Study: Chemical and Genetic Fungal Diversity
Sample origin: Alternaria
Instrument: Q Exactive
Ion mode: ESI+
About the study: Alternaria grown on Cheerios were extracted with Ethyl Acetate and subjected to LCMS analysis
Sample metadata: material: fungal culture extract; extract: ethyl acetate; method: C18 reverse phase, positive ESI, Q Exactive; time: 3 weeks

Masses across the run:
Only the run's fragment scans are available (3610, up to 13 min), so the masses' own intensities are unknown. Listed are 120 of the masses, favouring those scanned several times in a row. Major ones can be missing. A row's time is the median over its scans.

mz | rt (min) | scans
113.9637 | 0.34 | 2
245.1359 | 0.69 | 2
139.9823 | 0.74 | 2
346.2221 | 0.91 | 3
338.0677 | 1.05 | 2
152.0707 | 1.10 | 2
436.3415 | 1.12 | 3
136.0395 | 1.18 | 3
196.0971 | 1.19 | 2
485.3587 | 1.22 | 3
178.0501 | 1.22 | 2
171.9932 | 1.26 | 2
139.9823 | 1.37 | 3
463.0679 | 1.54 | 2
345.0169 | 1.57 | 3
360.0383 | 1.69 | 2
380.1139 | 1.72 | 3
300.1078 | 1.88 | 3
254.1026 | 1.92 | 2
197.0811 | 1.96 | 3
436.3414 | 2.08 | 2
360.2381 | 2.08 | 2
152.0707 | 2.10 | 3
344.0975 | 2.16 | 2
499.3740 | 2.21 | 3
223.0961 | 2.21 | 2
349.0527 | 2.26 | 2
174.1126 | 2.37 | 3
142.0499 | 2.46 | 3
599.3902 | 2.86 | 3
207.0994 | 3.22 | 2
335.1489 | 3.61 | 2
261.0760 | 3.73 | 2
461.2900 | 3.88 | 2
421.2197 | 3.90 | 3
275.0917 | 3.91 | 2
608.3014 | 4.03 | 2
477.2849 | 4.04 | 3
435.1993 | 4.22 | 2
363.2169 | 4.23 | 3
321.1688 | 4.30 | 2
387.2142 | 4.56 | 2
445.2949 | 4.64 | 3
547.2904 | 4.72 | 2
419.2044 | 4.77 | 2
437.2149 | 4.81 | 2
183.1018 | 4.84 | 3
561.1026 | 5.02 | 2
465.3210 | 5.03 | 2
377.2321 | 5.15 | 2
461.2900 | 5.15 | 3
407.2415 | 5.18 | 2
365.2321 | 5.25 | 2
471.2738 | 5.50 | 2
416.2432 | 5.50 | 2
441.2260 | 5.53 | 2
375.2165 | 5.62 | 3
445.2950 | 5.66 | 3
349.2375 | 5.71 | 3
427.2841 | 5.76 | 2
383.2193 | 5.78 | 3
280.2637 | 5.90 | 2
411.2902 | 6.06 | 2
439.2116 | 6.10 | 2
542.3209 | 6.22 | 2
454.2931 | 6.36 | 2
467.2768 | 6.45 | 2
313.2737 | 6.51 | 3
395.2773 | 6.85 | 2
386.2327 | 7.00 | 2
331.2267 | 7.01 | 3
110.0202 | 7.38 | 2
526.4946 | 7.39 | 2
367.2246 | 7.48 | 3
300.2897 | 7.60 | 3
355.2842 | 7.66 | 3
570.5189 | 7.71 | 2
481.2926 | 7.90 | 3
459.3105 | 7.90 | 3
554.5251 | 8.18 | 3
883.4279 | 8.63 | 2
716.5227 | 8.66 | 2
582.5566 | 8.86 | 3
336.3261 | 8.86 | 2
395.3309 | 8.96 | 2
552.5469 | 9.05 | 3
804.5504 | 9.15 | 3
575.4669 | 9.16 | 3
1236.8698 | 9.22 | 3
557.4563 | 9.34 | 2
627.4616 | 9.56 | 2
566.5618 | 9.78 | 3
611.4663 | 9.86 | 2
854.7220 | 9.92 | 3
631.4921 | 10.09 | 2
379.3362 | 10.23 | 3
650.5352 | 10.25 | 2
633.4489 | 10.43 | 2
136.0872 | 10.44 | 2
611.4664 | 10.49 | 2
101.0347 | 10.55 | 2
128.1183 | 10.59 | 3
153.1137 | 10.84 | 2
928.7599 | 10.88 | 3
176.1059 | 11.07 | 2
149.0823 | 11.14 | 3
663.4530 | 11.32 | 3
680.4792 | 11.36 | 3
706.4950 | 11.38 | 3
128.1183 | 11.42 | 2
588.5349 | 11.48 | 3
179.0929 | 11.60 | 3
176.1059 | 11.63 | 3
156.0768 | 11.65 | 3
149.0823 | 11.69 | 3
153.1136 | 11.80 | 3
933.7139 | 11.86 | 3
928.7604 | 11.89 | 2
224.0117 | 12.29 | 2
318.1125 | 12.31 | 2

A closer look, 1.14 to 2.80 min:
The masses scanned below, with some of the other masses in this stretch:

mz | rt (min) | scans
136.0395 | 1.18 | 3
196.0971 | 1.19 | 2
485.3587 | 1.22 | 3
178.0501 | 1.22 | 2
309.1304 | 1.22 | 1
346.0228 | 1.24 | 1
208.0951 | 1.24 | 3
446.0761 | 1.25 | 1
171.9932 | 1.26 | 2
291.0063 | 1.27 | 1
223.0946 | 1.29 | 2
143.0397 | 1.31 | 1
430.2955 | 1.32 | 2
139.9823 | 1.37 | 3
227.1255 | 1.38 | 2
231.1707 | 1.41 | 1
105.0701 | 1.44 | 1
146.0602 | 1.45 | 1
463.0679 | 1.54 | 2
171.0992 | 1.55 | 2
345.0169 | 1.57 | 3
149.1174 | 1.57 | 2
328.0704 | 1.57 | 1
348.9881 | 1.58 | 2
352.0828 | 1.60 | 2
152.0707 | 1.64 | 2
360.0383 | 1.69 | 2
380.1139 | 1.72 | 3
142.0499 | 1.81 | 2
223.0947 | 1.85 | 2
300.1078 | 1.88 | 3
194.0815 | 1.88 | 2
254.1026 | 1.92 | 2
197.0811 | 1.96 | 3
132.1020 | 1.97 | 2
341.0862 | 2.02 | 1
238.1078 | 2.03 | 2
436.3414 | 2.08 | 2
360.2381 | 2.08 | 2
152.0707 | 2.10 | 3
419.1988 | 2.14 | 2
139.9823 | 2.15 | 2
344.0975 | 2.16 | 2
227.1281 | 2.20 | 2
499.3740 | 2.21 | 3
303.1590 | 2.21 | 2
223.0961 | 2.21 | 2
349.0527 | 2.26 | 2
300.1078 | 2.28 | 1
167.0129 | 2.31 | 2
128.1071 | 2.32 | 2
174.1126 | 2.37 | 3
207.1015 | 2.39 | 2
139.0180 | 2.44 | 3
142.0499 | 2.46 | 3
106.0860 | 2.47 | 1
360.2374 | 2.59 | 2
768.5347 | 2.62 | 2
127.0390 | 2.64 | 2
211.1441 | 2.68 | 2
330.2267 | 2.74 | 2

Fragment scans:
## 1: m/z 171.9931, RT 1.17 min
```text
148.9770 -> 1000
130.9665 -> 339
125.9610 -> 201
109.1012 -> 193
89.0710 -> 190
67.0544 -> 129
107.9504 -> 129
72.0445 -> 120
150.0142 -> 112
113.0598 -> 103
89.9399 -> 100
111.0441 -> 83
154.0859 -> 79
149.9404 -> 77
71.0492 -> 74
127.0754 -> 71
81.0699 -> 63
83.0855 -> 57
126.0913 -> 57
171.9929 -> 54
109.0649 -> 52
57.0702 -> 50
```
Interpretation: Reads as inorganic or metal-containing ion.

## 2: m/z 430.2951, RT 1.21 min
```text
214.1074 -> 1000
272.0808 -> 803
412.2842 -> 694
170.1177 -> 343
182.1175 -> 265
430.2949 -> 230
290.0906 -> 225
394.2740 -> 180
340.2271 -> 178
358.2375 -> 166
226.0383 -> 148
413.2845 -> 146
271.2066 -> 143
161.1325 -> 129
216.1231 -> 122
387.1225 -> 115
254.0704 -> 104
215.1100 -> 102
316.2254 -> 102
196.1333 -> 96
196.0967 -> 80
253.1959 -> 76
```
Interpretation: [M+H]+ of C26H39NO4; a weak lead is CCC(C)c1c(O)c(C(=O)C2C3C(C)CC(C)CC3C=CC2C2(C)OC2C)c(O)n1C or something close to it.
Candidates for C26H39NO4 [M+H]+, with the chance of each: CCC(C)c1c(O)c(C(=O)C2C3C(C)CC(C)CC3C=CC2C2(C)OC2C)c(O)n1C, p=36%; C=C(C(C)O)C1C=CC2CC(C)CC(C)C2C1C(O)=C1C(=O)C(C(C)CC)N(C)C1=O, p=8%; CC1=CC2CC(C)CC(C)C2C(C(=O)C2=C(O)C(C(C)C)N(C)C2=O)C1C1(C)OC1C, p=4%; something else, p=52%
Peak assignments: 430.2949: precursor; 412.2842: C26H38NO3+; 394.2740: C26H36NO2+; 358.2375: C22H32NO3+; 340.2271: C22H30NO2+; 271.2066: C19H27O+; 253.1959: C19H25+; 216.1231: C10H18NO4+; 214.1074: C10H16NO4+; 196.1333: C11H18NO2+; 196.0967: C10H14NO3+; 182.1175: C10H16NO2+; 170.1177: C9H16NO2+; 161.1325: C12H17+

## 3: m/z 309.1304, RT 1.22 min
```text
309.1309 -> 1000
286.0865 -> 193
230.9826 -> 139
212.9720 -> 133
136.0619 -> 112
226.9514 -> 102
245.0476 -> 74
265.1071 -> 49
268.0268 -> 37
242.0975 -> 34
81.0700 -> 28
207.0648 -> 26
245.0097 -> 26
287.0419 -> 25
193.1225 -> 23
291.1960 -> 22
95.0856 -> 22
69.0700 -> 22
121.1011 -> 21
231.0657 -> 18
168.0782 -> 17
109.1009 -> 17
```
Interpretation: Ion formula probably C14H22NaO6+. This scan alone may not settle the call.

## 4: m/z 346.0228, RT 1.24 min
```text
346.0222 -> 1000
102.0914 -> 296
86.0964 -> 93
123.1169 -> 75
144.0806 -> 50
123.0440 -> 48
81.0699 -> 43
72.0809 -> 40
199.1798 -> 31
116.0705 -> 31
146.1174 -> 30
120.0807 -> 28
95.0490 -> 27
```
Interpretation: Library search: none. Formula candidates: C12H12NO9S+ 0.54. If C12H12NO9S+: peaks explained: 144.0806 C10H10N+, 123.0440 C7H7O2+, 120.0807 C8H10N+, 95.0490 C6H7O+, 81.0699 C6H9+.

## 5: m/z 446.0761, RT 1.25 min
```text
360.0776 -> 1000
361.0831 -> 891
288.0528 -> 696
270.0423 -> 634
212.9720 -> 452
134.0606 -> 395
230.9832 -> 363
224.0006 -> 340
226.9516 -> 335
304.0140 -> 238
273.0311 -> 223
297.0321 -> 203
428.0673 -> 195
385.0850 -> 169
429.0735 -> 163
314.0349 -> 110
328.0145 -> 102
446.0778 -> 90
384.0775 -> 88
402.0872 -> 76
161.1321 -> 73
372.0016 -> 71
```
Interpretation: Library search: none. Formula candidates: C19H22Cl2NO7+ 0.22. Losses from the precursor: C5H8O4 to 314.0349. Small ions: 161.1321 C12H17+.

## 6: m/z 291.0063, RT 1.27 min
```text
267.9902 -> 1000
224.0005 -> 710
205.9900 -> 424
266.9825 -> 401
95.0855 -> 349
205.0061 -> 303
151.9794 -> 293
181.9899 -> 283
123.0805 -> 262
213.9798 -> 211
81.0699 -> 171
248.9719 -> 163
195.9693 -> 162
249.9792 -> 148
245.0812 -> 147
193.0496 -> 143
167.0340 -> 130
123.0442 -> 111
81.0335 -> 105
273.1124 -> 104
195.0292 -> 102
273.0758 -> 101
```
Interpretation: Reads as iron adduct ion (FeC11H11N2O4+). This scan alone may not settle the call.

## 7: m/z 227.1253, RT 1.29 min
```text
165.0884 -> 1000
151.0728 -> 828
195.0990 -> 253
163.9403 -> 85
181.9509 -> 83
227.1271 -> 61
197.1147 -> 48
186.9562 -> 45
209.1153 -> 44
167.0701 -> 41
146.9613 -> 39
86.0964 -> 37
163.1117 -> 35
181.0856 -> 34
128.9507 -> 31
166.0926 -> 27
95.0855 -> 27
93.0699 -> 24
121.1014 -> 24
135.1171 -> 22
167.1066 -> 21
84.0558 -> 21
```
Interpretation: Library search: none. Formula candidates: C10H20NaO4+ 0.19. Losses from the precursor: CH4O to 195.0990.

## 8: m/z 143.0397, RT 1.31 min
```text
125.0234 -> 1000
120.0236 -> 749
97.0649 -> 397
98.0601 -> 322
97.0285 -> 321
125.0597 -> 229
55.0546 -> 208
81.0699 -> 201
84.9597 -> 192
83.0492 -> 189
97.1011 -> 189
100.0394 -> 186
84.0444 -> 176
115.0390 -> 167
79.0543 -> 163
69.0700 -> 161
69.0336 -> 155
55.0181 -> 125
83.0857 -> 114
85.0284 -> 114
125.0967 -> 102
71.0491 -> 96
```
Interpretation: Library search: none. Formula: undetermined. Small ions: 98.0601 C5H8NO+, 97.0649 C6H9O+, 84.0444 C4H6NO+, 83.0492 C5H7O+, 81.0699 C6H9+, 79.0543 C6H7+, 71.0491 C4H7O+, 69.0700 C5H9+, 69.0336 C4H5O+. Often a marker: 84.0444 (glutamate or glutamine fragment); isomers are possible.

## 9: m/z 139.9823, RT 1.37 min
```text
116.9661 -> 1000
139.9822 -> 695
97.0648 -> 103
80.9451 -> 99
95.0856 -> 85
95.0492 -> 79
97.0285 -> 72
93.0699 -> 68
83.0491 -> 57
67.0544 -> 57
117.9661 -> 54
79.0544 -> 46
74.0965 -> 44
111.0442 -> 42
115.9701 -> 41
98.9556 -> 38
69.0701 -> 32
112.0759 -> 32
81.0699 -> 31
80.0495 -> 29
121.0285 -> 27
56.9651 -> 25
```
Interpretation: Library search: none. Formula: undetermined.

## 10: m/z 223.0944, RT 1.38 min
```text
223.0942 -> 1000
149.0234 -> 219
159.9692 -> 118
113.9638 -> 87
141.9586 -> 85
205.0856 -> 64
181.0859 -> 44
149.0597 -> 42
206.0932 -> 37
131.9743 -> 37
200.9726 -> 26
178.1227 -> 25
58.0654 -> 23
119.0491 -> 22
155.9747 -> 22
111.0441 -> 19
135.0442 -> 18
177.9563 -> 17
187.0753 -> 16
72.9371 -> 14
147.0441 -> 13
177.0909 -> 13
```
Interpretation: Composition C10H16NaO4+; not identified further. Another ion of the same compound would help confirm this.

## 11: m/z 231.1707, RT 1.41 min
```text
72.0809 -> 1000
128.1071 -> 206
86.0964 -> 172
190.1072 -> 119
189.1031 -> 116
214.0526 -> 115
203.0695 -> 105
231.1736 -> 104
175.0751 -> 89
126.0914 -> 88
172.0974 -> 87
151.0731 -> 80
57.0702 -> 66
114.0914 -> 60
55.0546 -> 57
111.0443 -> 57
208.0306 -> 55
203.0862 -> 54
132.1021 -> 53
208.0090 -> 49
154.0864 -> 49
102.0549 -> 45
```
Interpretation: Ion C11H23N2O3+, likely [M+H]+ of C11H22N2O3; structure open. Class: Carboxylic acids and derivatives.
Peak assignments: 172.0974: C8H14NO3+; 154.0864: C8H12NO2+; 132.1021: C6H14NO2+; 128.1071: C7H14NO+; 126.0914: C7H12NO+; 114.0914: C6H12NO+; 111.0443: C6H7O2+; 102.0549: C4H8NO2+; 86.0964: C5H12N+; 72.0809: C4H10N+; 57.0702: C4H9+; 55.0546: C4H7+

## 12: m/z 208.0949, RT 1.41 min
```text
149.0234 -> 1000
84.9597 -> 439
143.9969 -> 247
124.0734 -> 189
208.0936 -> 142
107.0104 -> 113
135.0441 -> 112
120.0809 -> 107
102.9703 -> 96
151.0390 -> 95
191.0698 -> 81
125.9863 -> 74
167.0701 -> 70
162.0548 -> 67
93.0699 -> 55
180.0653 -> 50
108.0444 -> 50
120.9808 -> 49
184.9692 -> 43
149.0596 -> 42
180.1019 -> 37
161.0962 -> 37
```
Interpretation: Ion formula probably C9H15NNaO3+. Another ion of the same compound would help confirm this. Much of the strong signal is not assigned to this ion.

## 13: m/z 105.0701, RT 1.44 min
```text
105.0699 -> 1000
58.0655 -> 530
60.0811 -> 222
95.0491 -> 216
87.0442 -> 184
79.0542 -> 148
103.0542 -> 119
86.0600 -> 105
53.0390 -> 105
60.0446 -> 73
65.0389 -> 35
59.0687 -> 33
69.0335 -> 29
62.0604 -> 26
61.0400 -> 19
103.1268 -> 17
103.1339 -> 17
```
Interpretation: Ion formula probably C8H9+.

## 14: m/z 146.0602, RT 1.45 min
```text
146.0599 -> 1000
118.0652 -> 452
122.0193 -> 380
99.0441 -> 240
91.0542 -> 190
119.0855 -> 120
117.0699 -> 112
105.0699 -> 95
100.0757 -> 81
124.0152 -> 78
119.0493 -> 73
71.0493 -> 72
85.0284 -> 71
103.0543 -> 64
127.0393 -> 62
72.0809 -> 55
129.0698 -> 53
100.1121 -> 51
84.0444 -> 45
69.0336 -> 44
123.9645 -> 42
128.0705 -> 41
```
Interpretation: Ion formula probably C9H8NO+.

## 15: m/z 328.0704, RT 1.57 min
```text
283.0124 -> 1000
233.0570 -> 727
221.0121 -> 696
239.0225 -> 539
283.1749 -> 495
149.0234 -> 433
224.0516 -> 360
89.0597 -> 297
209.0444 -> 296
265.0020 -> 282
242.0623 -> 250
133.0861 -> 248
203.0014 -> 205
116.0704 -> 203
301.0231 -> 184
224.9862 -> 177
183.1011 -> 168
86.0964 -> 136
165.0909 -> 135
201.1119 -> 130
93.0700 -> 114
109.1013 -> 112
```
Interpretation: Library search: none. Formula: undetermined. Losses from the precursor: C2H7N to 283.0124. Small ions: 133.0861 C6H13O3+, 116.0704 C5H10NO2+, 109.1013 C8H13+, 93.0700 C7H9+, 89.0597 C4H9O2+, 86.0964 C5H12N+. Often a marker: 133.0861 (polyethylene glycol unit), 89.0597 (polyethylene glycol unit); isomers are possible.

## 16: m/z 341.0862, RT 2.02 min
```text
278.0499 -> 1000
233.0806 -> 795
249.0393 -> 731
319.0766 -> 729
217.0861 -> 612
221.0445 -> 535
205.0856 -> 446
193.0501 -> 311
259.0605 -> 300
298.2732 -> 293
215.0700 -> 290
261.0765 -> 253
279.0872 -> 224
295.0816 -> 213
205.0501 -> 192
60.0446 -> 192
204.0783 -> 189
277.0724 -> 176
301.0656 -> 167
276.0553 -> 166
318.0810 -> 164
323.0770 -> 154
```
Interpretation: Ion C15H17O9+, likely [M+H]+ of C15H16O9; structure open.
Peak assignments: 323.0770: C15H15O8+; 295.0816: C14H15O7+; 279.0872: C14H15O6+; 261.0765: C14H13O5+; 259.0605: C14H11O5+; 249.0393: C12H9O6+; 233.0806: C13H13O4+; 221.0445: C11H9O5+; 217.0861: C13H13O3+; 215.0700: C13H11O3+; 205.0856: C12H13O3+; 205.0501: C11H9O4+; 204.0783: C12H12O3+•; 193.0501: C10H9O4+

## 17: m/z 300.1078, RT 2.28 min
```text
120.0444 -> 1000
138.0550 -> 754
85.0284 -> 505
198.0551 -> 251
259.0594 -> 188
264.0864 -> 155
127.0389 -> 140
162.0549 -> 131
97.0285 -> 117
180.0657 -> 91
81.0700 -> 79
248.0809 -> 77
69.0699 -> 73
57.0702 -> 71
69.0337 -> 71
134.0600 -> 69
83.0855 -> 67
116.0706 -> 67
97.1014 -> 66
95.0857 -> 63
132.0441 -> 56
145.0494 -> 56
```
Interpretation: [M+H]+ of C13H17NO7; a weak lead is O=C(O)c1ccccc1NC1OC(CO)C(O)C(O)C1O or something close to it.
Candidates for C13H17NO7 [M+H]+, with the chance of each: O=C(O)c1ccccc1NC1OC(CO)C(O)C(O)C1O, p=35%; anthraniloyl-O-glucose, Nc1ccccc1C(=O)OC1OC(CO)C(O)C(O)C1O, p=6%; 2-[(3,4,5,6-tetrahydroxy-2-oxohexyl)amino]benzoic acid, O=C(O)c1ccccc1NCC(=O)C(O)C(O)C(O)CO, p=4%; something else, p=55%
Peak assignments: 264.0864: C13H14NO5+; 198.0551: C12H8NO2+; 180.0657: C9H10NO3+; 162.0549: C9H8NO2+; 145.0494: C6H9O4+; 138.0550: C7H8NO2+; 134.0600: C8H8NO+; 132.0441: C8H6NO+; 127.0389: C6H7O3+; 120.0444: C7H6NO+; 116.0706: C5H10NO2+; 97.1014: C7H13+; 97.0285: C5H5O2+; 95.0857: C7H11+; 85.0284: C4H5O2+; 83.0855: C6H11+; 81.0700: C6H9+; 69.0699: C5H9+; 69.0337: C4H5O+; 57.0702: C4H9+

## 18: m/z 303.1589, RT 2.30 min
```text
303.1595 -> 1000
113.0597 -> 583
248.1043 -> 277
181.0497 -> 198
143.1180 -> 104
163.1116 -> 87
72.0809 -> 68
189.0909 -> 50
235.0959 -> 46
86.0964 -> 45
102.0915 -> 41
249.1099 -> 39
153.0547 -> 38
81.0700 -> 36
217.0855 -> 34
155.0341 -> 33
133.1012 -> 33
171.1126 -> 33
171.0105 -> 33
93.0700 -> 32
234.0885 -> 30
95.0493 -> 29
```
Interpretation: Ion C18H23O4+, likely [M+H]+ of C18H22O4; structure open.
Candidates for C18H22O4 [M+H]+, with the chance of each: Solanapyrone A, COc1cc(C2C(C)C=CC3CCCCC32)oc(=O)c1C=O, p=15%; prosolanapyrone III, CC=CC=CCCCCC=Cc1cc(OC)c(C=O)c(=O)o1, p=10%; C=C1CCC(=C(C)C)CC1CC1=C(O)C(=O)C(OC)=CC1=O, p=4%; something else, p=71%
Peak assignments: 303.1595: precursor; 248.1043: C14H16O4+•; 235.0959: C13H15O4+; 217.0855: C13H13O3+; 189.0909: C12H13O2+; 181.0497: C9H9O4+; 163.1116: C11H15O+; 155.0341: C7H7O4+; 153.0547: C8H9O3+; 133.1012: C10H13+; 113.0597: C6H9O2+; 95.0493: C6H7O+; 93.0700: C7H9+; 81.0700: C6H9+

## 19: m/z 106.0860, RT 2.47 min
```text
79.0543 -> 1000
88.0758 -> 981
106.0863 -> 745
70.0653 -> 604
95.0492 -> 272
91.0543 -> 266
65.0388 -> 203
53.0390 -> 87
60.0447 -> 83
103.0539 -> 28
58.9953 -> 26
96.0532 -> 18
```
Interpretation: Composition C4H12NO2+; not identified further.

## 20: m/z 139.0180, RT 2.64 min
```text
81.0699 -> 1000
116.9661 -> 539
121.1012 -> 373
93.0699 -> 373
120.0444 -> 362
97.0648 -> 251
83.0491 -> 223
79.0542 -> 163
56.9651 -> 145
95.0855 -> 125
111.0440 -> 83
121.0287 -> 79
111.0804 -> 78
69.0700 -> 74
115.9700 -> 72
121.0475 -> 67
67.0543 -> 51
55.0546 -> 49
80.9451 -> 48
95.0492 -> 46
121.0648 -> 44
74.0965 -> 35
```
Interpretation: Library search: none. Formula: undetermined.

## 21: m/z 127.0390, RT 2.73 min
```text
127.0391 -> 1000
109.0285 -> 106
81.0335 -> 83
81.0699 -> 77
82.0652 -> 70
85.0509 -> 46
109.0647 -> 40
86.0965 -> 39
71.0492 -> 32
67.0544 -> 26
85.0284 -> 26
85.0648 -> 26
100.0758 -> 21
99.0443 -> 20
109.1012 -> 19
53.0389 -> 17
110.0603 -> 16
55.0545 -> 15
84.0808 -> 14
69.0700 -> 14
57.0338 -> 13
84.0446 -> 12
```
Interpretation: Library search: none. Formula: undetermined. Losses from the precursor: H2O to 109.0285, CO to 99.0443, C2H2O to 85.0284, CH2O2 to 81.0335. Small ions: 109.0285 C6H5O2+, 99.0443 C5H7O2+, 85.0284 C4H5O2+, 81.0335 C5H5O+, 71.0492 C4H7O+, 67.0544 C5H7+, 57.0338 C3H5O+, 55.0545 C4H7+, 53.0389 C4H5+.

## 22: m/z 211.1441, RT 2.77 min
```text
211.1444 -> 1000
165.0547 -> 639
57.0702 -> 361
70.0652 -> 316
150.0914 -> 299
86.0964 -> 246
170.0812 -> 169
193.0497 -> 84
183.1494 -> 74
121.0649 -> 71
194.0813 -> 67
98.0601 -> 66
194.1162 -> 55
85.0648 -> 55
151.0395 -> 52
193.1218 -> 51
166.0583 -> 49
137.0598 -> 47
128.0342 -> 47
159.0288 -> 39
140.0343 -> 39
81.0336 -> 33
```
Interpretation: Ion C11H19N2O2+, likely [M+H]+ of C11H18N2O2; structure open.
Candidates for C11H18N2O2 [M+H]+, with the chance of each: Cyclo(proline-leucine), CC(C)CC1NC(=O)C2CCCN2C1=O, p=47%; CC(C)CC1C(=O)NC2CCCN2C1=O, p=9%; something else, p=44%
Peak assignments: 211.1444: precursor; 183.1494: C10H19N2O+; 150.0914: C9H12NO+; 137.0598: C8H9O2+; 121.0649: C8H9O+; 98.0601: C5H8NO+; 86.0964: C5H12N+; 85.0648: C5H9O+; 81.0336: C5H5O+; 70.0652: C4H8N+; 57.0702: C4H9+

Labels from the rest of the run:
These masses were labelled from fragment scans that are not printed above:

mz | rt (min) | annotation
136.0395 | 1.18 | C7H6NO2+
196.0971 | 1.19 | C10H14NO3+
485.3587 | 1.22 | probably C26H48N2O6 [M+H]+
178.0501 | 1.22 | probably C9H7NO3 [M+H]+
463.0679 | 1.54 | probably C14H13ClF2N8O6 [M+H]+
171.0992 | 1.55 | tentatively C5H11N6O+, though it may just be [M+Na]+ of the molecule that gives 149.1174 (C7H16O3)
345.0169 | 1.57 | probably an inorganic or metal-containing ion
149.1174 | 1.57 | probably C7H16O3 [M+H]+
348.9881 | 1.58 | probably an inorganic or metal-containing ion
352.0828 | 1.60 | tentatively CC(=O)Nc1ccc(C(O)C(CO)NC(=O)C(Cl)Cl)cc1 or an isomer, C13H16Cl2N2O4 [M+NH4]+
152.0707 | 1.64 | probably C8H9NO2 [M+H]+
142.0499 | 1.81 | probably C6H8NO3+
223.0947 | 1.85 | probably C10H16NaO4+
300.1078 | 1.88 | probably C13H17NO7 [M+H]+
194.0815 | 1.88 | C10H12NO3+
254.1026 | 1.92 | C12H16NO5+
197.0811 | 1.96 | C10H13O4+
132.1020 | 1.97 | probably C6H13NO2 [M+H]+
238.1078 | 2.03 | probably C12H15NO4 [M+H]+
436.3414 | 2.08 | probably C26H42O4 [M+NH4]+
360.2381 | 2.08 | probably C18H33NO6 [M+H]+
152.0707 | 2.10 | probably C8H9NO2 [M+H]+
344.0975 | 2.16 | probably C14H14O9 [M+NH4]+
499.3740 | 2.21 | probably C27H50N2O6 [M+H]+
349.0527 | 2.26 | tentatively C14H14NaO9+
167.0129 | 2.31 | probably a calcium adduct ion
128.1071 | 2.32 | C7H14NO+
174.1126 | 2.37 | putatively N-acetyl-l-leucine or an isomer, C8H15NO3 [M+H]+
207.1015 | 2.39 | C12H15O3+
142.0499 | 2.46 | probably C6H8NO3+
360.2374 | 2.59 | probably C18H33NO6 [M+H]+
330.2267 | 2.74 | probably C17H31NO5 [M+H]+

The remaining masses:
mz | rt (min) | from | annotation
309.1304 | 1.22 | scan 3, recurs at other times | tentatively C14H22NaO6+ (perhaps background, or a peak's tail)
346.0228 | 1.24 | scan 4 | unknown
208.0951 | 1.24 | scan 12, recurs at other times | tentatively C9H15NNaO3+ (the spectrum may be mixed) (perhaps background, or a peak's tail)
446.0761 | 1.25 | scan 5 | unknown
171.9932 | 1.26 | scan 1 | probably an inorganic or metal-containing ion
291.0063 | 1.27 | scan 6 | probably an iron adduct ion
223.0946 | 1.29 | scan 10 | probably C10H16NaO4+
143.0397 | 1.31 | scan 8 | unknown
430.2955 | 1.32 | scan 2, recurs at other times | tentatively CCC(C)c1c(O)c(C(=O)C2C3C(C)CC(C)CC3C=CC2C2(C)OC2C)c(O)n1C or an isomer, C26H39NO4 [M+H]+ (perhaps background, or a peak's tail)
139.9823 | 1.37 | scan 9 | unknown
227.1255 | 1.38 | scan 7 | unknown
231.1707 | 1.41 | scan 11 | probably C11H22N2O3 [M+H]+
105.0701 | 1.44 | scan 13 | tentatively C8H9+
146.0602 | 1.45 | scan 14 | tentatively C9H8NO+
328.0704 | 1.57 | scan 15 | unknown
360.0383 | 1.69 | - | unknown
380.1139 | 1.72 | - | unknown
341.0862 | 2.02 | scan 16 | probably C15H16O9 [M+H]+
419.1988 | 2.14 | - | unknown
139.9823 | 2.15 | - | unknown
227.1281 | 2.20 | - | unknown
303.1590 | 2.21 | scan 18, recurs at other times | probably C18H22O4 [M+H]+ (perhaps background, or a peak's tail)
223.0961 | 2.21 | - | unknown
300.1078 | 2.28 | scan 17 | tentatively O=C(O)c1ccccc1NC1OC(CO)C(O)C(O)C1O or an isomer, C13H17NO7 [M+H]+
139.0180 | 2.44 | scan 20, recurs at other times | unknown (perhaps background, or a peak's tail)
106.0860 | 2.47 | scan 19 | probably C4H12NO2+
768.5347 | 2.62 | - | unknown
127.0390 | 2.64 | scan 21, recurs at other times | unknown (perhaps background, or a peak's tail)
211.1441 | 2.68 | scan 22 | probably C11H18N2O2 [M+H]+